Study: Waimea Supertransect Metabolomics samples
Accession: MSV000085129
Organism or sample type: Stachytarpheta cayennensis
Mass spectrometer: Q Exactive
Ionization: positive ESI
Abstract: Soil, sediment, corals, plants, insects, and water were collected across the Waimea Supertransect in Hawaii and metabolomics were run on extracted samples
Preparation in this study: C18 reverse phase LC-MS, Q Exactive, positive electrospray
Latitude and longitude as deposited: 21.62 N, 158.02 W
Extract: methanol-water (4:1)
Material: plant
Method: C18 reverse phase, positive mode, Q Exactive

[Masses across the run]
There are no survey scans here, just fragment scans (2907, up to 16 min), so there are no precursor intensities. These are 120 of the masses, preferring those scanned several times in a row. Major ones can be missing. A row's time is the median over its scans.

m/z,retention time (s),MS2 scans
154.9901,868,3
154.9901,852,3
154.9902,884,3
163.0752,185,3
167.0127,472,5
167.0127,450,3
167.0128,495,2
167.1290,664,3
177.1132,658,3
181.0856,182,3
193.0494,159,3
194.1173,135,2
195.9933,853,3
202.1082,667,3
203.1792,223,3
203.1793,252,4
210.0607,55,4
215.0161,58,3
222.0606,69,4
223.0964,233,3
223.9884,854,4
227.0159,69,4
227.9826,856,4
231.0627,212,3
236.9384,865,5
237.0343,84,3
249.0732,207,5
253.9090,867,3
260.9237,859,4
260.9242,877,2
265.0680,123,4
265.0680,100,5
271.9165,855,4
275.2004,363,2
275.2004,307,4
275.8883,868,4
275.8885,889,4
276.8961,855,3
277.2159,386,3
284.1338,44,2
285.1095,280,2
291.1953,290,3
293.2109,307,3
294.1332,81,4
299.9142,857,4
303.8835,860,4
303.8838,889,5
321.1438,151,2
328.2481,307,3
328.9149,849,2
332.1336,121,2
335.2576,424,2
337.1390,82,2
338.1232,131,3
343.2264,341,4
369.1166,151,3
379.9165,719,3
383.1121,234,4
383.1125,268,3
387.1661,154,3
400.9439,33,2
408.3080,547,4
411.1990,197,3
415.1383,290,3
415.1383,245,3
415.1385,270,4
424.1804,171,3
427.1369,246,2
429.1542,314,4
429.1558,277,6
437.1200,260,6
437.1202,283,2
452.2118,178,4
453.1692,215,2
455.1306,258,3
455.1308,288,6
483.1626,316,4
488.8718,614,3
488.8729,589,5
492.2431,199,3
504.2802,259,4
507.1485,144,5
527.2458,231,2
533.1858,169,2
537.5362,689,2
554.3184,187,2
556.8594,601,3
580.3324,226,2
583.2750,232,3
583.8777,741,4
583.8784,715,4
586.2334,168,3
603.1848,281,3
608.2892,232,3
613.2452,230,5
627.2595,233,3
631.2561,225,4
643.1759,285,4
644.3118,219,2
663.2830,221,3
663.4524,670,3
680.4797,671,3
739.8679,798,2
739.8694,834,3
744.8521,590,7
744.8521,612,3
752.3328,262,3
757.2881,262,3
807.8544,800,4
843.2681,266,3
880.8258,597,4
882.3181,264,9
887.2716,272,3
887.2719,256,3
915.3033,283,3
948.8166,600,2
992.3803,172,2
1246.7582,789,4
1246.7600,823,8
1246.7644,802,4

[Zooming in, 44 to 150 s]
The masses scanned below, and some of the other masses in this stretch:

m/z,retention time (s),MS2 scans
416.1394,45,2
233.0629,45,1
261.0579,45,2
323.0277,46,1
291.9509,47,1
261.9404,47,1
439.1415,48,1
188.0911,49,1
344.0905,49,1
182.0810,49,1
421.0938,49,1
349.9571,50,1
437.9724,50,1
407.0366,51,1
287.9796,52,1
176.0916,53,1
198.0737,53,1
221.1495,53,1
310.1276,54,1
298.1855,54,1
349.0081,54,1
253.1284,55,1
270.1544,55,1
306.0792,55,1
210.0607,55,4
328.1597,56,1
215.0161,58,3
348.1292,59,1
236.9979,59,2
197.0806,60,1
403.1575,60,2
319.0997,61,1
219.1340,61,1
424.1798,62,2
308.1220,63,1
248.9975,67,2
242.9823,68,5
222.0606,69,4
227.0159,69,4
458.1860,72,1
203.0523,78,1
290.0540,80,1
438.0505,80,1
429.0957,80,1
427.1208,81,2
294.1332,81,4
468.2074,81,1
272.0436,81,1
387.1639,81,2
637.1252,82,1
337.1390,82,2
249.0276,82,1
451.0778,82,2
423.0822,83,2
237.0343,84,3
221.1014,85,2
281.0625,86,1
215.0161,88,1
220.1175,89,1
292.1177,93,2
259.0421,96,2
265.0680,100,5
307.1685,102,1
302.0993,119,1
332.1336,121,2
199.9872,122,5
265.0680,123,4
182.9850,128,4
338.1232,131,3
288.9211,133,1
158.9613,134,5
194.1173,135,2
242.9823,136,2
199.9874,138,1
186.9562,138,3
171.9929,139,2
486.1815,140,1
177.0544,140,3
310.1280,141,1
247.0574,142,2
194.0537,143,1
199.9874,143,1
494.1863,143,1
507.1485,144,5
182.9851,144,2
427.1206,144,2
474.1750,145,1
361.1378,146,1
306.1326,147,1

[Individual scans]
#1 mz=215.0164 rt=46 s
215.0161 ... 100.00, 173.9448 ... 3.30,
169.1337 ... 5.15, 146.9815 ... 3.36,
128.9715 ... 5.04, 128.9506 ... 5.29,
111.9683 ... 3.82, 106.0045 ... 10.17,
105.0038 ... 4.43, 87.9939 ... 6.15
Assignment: Ion formula C6H8NaO7+; adduct and structure open. A better scan would help confirm this.

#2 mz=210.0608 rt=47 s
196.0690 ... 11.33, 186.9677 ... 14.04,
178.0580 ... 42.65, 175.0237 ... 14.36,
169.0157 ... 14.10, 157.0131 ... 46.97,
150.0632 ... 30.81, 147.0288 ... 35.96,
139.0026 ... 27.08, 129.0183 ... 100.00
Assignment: Tentatively Citric acid, O=C(O)CC(O)(CC(=O)O)C(=O)O (C6H8O7, [M+NH4]+). Confidence 0.64.
Chance of each structure for C6H8O7 [M+NH4]+:
- Citric acid, O=C(O)CC(O)(CC(=O)O)C(=O)O, p=0.64
- 2-(dioxiran-3-ylmethyl)-2-hydroxybutanedioic acid, O=C(O)CC(O)(CC1OO1)C(=O)O, p=0.11
- 2-[(3R)-3,5,5-trihydroxy-2-oxooxolan-3-yl]acetic acid, O=C(O)CC1(O)CC(O)(O)OC1=O, p=0.05
- 1-hydroxypropane-1,1,3-tricarboxylic acid, O=C(O)CCC(O)(C(=O)O)C(=O)O, p=0.03
- not listed, p=0.17
Peaks:
- 175.0237 C6H7O6+ (loss of H2O + NH3)
- 157.0131 C6H5O5+ (loss of 2 H2O + NH3)
- 147.0288 C5H7O5+ (loss of CH5NO2)
- 129.0183 C5H5O4+

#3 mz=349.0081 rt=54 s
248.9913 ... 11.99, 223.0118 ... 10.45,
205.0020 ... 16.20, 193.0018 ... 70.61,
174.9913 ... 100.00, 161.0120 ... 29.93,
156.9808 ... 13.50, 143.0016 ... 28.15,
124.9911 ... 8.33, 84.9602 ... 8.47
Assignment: Reads as metal adduct ion. Confidence 0.57.

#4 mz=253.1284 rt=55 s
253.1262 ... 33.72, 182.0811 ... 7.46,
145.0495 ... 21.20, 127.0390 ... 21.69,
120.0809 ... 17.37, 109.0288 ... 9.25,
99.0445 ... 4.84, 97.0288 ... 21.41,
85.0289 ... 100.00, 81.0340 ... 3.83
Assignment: Tentative formulas, best first: C10H21O7+ 0.80; C11H17N4O3+ 0.15. The first would be C10H20O7 as [M+H]+. Under C10H21O7+: assigned ions: 127.0390 C6H7O3+, 109.0288 C6H5O2+, 99.0445 C5H7O2+, 97.0288 C5H5O2+, 85.0289 C4H5O2+.

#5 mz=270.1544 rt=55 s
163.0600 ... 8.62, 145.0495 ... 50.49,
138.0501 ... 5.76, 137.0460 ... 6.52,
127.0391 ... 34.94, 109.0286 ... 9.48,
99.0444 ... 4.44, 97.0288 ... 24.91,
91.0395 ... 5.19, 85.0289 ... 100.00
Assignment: Ion C10H24NO7+, likely [M+NH4]+ of C10H20O7; structure open. Confidence 0.99. Class: Organooxygen compounds.
Peaks:
- 145.0495 C6H9O4+
- 127.0391 C6H7O3+
- 109.0286 C6H5O2+
- 99.0444 C5H7O2+
- 97.0288 C5H5O2+
- 91.0395 C3H7O3+
- 85.0289 C4H5O2+

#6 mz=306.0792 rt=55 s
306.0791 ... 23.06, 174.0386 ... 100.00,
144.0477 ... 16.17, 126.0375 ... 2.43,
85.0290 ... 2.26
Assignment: Best ion formula, uncertain: C10H13N5NaO5+. Another ion of the same compound would help confirm this. Confidence 0.52.
Peaks:
- 306.0791 C10H13N5NaO5+ precursor
- 174.0386 C5H5N5NaO+

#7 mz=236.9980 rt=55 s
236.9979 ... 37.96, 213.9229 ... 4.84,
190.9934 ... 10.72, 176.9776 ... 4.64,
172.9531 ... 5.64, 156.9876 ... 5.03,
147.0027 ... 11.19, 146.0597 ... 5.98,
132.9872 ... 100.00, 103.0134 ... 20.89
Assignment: Elutes with scan 2, and the two masses fit one molecule, C6H8O7, as [M+NH4]+ there and [M+2Na-H]+ here. Without that clue: Reads as inorganic or metal-containing ion. A better scan would help confirm this. Confidence 0.78.

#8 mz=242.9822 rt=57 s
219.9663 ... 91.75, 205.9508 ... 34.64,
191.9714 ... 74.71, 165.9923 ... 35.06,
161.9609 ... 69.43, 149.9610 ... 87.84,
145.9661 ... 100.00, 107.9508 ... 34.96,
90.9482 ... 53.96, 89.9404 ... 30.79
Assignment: Reads as inorganic or metal-containing ion. Confidence 0.80.

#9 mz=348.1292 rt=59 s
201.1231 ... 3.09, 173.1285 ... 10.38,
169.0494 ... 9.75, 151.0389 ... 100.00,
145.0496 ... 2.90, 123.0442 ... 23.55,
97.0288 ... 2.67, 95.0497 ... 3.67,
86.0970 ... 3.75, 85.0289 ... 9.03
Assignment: Ion C14H22NO9+, likely [M+NH4]+ of C14H18O9; structure open. Confidence 0.96.
Chance of each structure for C14H18O9 [M+NH4]+:
- O=C(O)Cc1ccc(O)cc1OC1OC(CO)C(O)C(O)C1O, p=0.21
- Phenylacetic acid + 2O, O-Hex, O=C(O)Cc1cc(O)ccc1OC1OC(CO)C(O)C(O)C1O, p=0.04
- not listed, p=0.75
Peaks:
- 169.0494 C8H9O4+
- 151.0389 C8H7O3+
- 123.0442 C7H7O2+
- 85.0289 C4H5O2+

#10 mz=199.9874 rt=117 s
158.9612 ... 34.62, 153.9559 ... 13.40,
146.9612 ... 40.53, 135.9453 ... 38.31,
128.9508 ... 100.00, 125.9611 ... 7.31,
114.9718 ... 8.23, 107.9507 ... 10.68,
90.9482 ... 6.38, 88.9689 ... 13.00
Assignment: Reads as inorganic or metal-containing ion. Confidence 0.80.

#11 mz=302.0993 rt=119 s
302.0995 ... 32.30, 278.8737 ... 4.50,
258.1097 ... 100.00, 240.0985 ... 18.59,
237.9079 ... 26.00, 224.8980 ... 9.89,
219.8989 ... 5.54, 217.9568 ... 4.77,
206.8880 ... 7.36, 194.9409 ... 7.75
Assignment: Ion C14H17NNaO5+, likely [M+Na]+ of C14H17NO5; structure open. Confidence 0.71.
Peaks:
- 302.0995 C14H17NNaO5+ precursor
- 258.1097 C13H17NNaO3+ (loss of CO2)

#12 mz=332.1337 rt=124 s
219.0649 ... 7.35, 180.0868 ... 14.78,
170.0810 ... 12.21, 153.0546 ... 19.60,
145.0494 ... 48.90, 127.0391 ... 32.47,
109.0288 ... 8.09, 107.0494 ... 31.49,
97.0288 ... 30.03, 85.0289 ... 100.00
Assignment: [M+NH4]+ of C14H18O8; a weak lead is O=C(O)Cc1ccc(OC2OC(CO)C(O)C(O)C2O)cc1 or something close to it. Confidence 0.51.
Chance of each structure for C14H18O8 [M+NH4]+:
- O=C(O)Cc1ccc(OC2OC(CO)C(O)C(O)C2O)cc1, p=0.25
- O=C(Cc1ccc(O)cc1)OC1OC(CO)C(O)C(O)C1O (in silico), p=0.05
- 2-Hydroxyphenylacetic acid O-b-glucoside, O=C(O)Cc1ccccc1OC1OC(CO)C(O)C(O)C1O, p=0.04
- Mandelic acid O-Glucopyranoside, O=C(O)C(OC1OC(CO)C(O)C(O)C1O)c1ccccc1, p=0.04
- not listed, p=0.62
Peaks:
- 219.0649 C12H11O4+
- 180.0868 C6H14NO5+
- 170.0810 C8H12NO3+
- 153.0546 C8H9O3+
- 145.0494 C6H9O4+
- 127.0391 C6H7O3+
- 109.0288 C6H5O2+
- 107.0494 C7H7O+
- 97.0288 C5H5O2+
- 85.0289 C4H5O2+

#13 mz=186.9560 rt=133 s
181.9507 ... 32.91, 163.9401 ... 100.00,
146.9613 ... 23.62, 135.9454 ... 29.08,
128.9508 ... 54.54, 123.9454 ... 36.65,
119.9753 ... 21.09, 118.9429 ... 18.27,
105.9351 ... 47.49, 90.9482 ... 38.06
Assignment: Reads as inorganic or metal-containing ion. Confidence 0.80.

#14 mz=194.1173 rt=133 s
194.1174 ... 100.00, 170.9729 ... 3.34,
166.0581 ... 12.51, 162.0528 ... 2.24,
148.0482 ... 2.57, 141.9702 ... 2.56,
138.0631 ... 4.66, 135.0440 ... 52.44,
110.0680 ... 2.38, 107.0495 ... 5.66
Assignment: Ion formula C11H16NO2+; adduct and structure open. A better scan would help confirm this. Confidence 0.95.
Peaks:
- 194.1174 C11H16NO2+ precursor
- 135.0440 C8H7O2+ (loss of C3H9N)
- 107.0495 C7H7O+ (loss of C4H9NO)

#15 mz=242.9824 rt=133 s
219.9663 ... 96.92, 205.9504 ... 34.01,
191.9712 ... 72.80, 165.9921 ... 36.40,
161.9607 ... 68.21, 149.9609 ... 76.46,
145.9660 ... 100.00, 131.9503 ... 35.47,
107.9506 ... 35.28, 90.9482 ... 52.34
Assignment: Reads as inorganic or metal-containing ion. Confidence 0.80.

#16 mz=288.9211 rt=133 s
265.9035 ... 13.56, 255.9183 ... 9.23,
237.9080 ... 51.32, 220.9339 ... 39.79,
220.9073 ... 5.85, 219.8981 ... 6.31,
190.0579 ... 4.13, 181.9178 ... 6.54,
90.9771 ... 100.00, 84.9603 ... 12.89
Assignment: Reads as inorganic or metal-containing ion. Confidence 0.80.

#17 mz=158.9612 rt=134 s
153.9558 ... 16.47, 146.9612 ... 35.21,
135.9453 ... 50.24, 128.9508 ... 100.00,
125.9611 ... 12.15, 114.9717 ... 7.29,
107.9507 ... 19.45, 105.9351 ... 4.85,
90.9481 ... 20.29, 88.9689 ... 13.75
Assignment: Reads as inorganic or metal-containing ion. Confidence 0.80.

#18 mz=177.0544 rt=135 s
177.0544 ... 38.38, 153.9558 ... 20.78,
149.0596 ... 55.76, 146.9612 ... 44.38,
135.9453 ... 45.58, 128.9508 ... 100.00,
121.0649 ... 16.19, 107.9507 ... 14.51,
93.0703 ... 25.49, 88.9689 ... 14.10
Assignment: Best ion formula, uncertain: C10H9O3+. Much of the strong signal is not assigned to this ion.

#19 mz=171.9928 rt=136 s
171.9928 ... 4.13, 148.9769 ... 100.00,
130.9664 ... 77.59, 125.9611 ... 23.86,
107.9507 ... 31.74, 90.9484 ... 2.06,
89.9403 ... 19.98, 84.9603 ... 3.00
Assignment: Reads as inorganic or metal-containing ion. Confidence 0.80.

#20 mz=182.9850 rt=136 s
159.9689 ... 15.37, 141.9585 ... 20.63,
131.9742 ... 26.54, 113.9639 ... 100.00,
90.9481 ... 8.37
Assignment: Reads as inorganic or metal-containing ion. Confidence 0.80.

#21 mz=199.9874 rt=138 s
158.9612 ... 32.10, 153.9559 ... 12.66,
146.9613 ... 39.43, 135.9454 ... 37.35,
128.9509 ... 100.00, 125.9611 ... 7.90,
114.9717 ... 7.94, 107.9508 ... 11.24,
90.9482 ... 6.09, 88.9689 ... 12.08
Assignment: Reads as inorganic or metal-containing ion. Confidence 0.80.

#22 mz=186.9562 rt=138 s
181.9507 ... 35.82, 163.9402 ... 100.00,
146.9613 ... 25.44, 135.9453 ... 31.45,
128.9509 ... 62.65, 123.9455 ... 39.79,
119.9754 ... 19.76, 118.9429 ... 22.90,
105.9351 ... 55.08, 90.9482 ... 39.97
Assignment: Reads as inorganic or metal-containing ion. Confidence 0.80.

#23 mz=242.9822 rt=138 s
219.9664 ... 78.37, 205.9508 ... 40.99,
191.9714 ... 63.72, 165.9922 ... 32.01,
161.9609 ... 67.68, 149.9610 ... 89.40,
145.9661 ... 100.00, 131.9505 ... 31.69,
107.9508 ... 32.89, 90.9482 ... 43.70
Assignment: Reads as inorganic or metal-containing ion. Confidence 0.80.

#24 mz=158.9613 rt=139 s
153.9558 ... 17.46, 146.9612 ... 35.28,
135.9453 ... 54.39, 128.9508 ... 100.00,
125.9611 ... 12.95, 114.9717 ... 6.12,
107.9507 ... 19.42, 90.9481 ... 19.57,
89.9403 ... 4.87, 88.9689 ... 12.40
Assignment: Reads as salt cluster ion. Confidence 0.80.

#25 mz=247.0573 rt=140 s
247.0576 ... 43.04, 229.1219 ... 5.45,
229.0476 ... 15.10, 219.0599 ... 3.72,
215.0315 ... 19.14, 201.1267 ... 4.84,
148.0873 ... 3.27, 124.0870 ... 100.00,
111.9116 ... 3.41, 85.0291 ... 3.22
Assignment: Ion formula C11H12NaO5+; adduct and structure open. Another ion of the same compound would help confirm this.

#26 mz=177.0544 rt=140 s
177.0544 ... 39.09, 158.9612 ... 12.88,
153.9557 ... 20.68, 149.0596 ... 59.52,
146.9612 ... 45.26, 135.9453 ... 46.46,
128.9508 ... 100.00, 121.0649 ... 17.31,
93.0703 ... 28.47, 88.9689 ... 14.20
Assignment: Best ion formula, uncertain: C10H9O3+. May be an in-source fragment. Much of the strong signal is not assigned to this ion.

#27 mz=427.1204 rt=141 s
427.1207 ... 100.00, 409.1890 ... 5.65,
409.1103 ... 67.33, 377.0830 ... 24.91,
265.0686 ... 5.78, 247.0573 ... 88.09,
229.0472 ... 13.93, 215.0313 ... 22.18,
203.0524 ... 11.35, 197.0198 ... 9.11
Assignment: [M+Na]+ of C17H24O11; a weak lead is Theviridoside, COC(=O)C1=COC(OC2OC(CO)C(O)C(O)C2O)C2C(CO)=CCC12O or something close to it. Confidence 0.65.
Chance of each structure for C17H24O11 [M+Na]+:
- Theviridoside, COC(=O)C1=COC(OC2OC(CO)C(O)C(O)C2O)C2C(CO)=CCC12O, p=0.17
- 5,9-epi-7,8-didehydropenstemoside, COC(=O)C1=COC(OC2OC(CO)C(O)C(O)C2O)C2C(C)=CC(O)C12O, p=0.05
- not listed, p=0.78
Peaks:
- 427.1207 C17H24NaO11+ precursor
- 409.1103 C17H22NaO10+ (loss of H2O)
- 265.0686 C11H14NaO6+
- 247.0573 C11H12NaO5+
- 229.0472 C11H10NaO4+
- 215.0313 C10H8NaO4+
- 203.0524 C6H12NaO6+

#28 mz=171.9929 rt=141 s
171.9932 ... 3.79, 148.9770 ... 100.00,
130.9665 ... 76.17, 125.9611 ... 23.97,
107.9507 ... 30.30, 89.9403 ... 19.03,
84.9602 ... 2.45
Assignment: Reads as inorganic or metal-containing ion. Confidence 0.80.

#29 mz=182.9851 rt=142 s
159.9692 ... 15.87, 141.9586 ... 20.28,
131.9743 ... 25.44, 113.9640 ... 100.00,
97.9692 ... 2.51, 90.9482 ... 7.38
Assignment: Reads as inorganic or metal-containing ion. Confidence 0.80.

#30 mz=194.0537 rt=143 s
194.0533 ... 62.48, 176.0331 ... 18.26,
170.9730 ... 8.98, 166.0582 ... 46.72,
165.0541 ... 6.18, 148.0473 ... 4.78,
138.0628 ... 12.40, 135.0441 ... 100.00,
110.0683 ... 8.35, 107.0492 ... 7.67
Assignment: Neutral losses: CO to 166.0582.

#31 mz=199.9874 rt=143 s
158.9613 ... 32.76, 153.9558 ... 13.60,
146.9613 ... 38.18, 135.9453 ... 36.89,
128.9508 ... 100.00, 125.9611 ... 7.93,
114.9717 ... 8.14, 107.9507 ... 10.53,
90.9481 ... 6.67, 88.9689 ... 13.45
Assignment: Reads as inorganic or metal-containing ion. Confidence 0.80.

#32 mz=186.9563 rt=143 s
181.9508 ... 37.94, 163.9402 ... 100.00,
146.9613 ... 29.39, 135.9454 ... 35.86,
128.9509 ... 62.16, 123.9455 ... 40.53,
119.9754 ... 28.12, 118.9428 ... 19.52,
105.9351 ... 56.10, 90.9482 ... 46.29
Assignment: Reads as inorganic or metal-containing ion. Confidence 0.80.

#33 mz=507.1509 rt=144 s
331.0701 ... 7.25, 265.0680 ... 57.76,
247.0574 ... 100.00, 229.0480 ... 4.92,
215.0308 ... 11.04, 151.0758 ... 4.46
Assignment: Tentative formulas, best first: C25H23N4O8+ 0.12.

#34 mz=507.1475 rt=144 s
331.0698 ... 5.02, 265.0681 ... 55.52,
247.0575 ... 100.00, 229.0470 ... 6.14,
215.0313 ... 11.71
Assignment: Best ion formula, uncertain: C22H28NaO12+. Confidence 0.68.
Peaks:
- 265.0681 C11H14NaO6+
- 247.0575 C11H12NaO5+
- 229.0470 C11H10NaO4+
- 215.0313 C10H8NaO4+

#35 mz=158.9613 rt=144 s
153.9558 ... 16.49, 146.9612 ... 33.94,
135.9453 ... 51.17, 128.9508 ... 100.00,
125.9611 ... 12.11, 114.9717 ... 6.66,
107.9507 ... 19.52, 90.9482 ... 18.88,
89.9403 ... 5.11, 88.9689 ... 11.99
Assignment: Reads as inorganic or metal-containing ion. Confidence 0.80.

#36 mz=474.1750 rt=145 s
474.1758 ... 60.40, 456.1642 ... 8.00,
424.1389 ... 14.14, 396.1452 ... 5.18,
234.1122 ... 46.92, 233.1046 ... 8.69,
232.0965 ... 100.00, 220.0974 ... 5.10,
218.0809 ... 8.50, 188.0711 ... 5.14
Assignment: Best ion formula, uncertain: C24H28NO9+. Confidence 0.53.
Peaks:
- 474.1758 C24H28NO9+ precursor
- 424.1389 C23H22NO7+
- 396.1452 C22H22NO6+ (loss of C2H6O3)
- 234.1122 C13H16NO3+
- 232.0965 C13H14NO3+
- 220.0974 C12H14NO3+
- 218.0809 C12H12NO3+
- 188.0711 C11H10NO2+

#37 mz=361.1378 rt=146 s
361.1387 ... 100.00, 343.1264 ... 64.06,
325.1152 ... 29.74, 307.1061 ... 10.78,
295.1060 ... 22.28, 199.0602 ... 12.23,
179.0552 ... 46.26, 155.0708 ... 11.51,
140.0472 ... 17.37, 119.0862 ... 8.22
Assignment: Neutral losses: 3 H2O to 307.1061. Low-mass fragments fit 155.0708 C8H11O3+, 119.0862 C9H11+.

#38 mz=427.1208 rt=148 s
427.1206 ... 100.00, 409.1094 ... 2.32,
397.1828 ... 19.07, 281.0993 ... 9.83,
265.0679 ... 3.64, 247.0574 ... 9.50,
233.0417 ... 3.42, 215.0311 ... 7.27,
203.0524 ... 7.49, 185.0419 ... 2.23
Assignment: Ion formula C17H24NaO11+; adduct and structure open. Confidence 1.00.
Peaks:
- 427.1206 C17H24NaO11+ precursor
- 281.0993 C12H18NaO6+
- 265.0679 C11H14NaO6+
- 247.0574 C11H12NaO5+
- 233.0417 C10H10NaO5+
- 215.0311 C10H8NaO4+
- 203.0524 C6H12NaO6+
- 185.0419 C6H10NaO5+

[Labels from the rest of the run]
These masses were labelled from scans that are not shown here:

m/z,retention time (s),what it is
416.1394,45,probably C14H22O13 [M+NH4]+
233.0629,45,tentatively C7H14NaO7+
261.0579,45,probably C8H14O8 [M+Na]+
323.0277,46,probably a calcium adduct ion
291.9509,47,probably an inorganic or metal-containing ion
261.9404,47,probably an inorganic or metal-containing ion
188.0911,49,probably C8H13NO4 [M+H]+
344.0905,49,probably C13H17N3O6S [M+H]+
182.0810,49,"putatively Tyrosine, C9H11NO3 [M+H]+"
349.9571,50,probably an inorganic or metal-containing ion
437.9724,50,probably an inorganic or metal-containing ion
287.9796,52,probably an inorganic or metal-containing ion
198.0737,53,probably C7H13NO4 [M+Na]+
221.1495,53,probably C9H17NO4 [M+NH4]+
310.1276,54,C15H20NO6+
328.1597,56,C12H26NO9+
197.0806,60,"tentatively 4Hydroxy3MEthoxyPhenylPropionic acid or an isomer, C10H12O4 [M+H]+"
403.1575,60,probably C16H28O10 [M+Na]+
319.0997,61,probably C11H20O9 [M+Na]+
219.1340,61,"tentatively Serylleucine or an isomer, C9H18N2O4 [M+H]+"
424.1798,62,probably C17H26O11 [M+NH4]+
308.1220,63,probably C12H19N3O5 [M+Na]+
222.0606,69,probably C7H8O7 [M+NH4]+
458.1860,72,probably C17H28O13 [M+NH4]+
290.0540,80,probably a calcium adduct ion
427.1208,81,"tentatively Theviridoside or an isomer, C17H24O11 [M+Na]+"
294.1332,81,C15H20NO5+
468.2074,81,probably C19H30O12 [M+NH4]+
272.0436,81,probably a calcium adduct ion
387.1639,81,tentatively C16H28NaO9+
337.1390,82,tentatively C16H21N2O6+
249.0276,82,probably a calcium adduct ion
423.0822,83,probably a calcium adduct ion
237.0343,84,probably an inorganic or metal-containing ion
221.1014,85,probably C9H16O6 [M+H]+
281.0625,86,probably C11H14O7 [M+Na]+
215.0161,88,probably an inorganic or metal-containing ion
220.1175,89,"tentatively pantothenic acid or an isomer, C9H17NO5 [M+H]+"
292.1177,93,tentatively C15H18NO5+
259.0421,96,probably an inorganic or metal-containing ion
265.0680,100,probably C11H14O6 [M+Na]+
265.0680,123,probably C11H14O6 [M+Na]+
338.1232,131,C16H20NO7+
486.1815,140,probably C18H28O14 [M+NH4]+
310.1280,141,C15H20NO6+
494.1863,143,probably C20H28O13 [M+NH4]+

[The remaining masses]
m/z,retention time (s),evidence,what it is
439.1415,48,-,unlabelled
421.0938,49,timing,probably [M+Na]+ of the molecule that gives 416.1394 (C14H22O13)
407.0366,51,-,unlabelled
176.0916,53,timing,probably [M+H]+ of the molecule that gives 198.0737 (C7H13NO4)
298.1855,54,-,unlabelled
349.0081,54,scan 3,probably a metal adduct ion
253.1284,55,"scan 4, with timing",probably [M+H]+ of the molecule that gives 270.1544 (C10H20O7)
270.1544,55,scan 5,probably C10H20O7 [M+NH4]+
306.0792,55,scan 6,tentatively C10H13N5NaO5+
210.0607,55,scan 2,"tentatively Citric acid, C6H8O7 [M+NH4]+"
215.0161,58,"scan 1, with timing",probably [M+Na]+ of the molecule that gives 210.0607 (tentatively Citric acid)
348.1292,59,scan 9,probably C14H18O9 [M+NH4]+
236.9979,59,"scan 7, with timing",probably [M+2Na-H]+ of the molecule that gives 210.0607 (tentatively Citric acid)
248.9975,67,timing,probably [M+2Na-H]+ of the molecule that gives 222.0606 (C7H8O7)
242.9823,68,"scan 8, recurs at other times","probably an inorganic or metal-containing ion (perhaps background, or a peak's tail)"
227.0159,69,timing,probably [M+Na]+ of the molecule that gives 222.0606 (C7H8O7)
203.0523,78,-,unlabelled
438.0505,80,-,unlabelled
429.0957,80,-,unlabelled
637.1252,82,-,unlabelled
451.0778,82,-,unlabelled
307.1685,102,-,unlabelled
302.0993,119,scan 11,probably C14H17NO5 [M+Na]+
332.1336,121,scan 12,"tentatively O=C(O)Cc1ccc(OC2OC(CO)C(O)C(O)C2O)cc1 or an isomer, C14H18O8 [M+NH4]+"
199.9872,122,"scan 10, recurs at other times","probably an inorganic or metal-containing ion (perhaps background, or a peak's tail)"
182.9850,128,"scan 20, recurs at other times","probably an inorganic or metal-containing ion (perhaps background, or a peak's tail)"
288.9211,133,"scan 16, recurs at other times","probably an inorganic or metal-containing ion (perhaps background, or a peak's tail)"
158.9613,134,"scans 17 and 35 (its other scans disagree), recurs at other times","probably an inorganic or metal-containing ion (perhaps background, or a peak's tail)"
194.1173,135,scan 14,probably C11H16NO2+
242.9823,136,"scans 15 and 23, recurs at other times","probably an inorganic or metal-containing ion (perhaps background, or a peak's tail)"
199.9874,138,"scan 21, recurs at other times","probably an inorganic or metal-containing ion (perhaps background, or a peak's tail)"
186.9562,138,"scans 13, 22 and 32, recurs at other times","probably an inorganic or metal-containing ion (perhaps background, or a peak's tail)"
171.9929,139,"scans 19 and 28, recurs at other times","probably an inorganic or metal-containing ion (perhaps background, or a peak's tail)"
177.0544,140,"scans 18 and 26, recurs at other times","tentatively C10H9O3+ (the spectrum may be mixed) (perhaps background, or a peak's tail)"
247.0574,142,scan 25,probably C11H12NaO5+
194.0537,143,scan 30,unlabelled
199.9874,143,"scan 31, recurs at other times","probably an inorganic or metal-containing ion (perhaps background, or a peak's tail)"
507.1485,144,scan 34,tentatively C22H28NaO12+
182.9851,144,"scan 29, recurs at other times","probably an inorganic or metal-containing ion (perhaps background, or a peak's tail)"
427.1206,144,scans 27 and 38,"tentatively Theviridoside or an isomer, C17H24O11 [M+Na]+"
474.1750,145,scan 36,tentatively C24H28NO9+
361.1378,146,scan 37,unlabelled
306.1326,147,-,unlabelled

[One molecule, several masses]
- At 45 s, 2 masses probably come from one molecule, C14H22O13: 416.1394 [M+NH4]+ and 421.0938 [M+Na]+.
- At 53 s, 2 masses probably come from one molecule, C7H13NO4: 198.0737 [M+Na]+ and 176.0916 [M+H]+.
- At 55 s, 2 masses probably come from one molecule, C10H20O7: 270.1544 [M+NH4]+ and 253.1284 [M+H]+.
- At 55 s, 3 masses probably come from one molecule, tentatively Citric acid (C6H8O7): 210.0607 [M+NH4]+, 215.0161 [M+Na]+ and 236.9979 [M+2Na-H]+.
- At 69 s, 3 masses probably come from one molecule, C7H8O7: 222.0606 [M+NH4]+, 227.0159 [M+Na]+ and 248.9975 [M+2Na-H]+.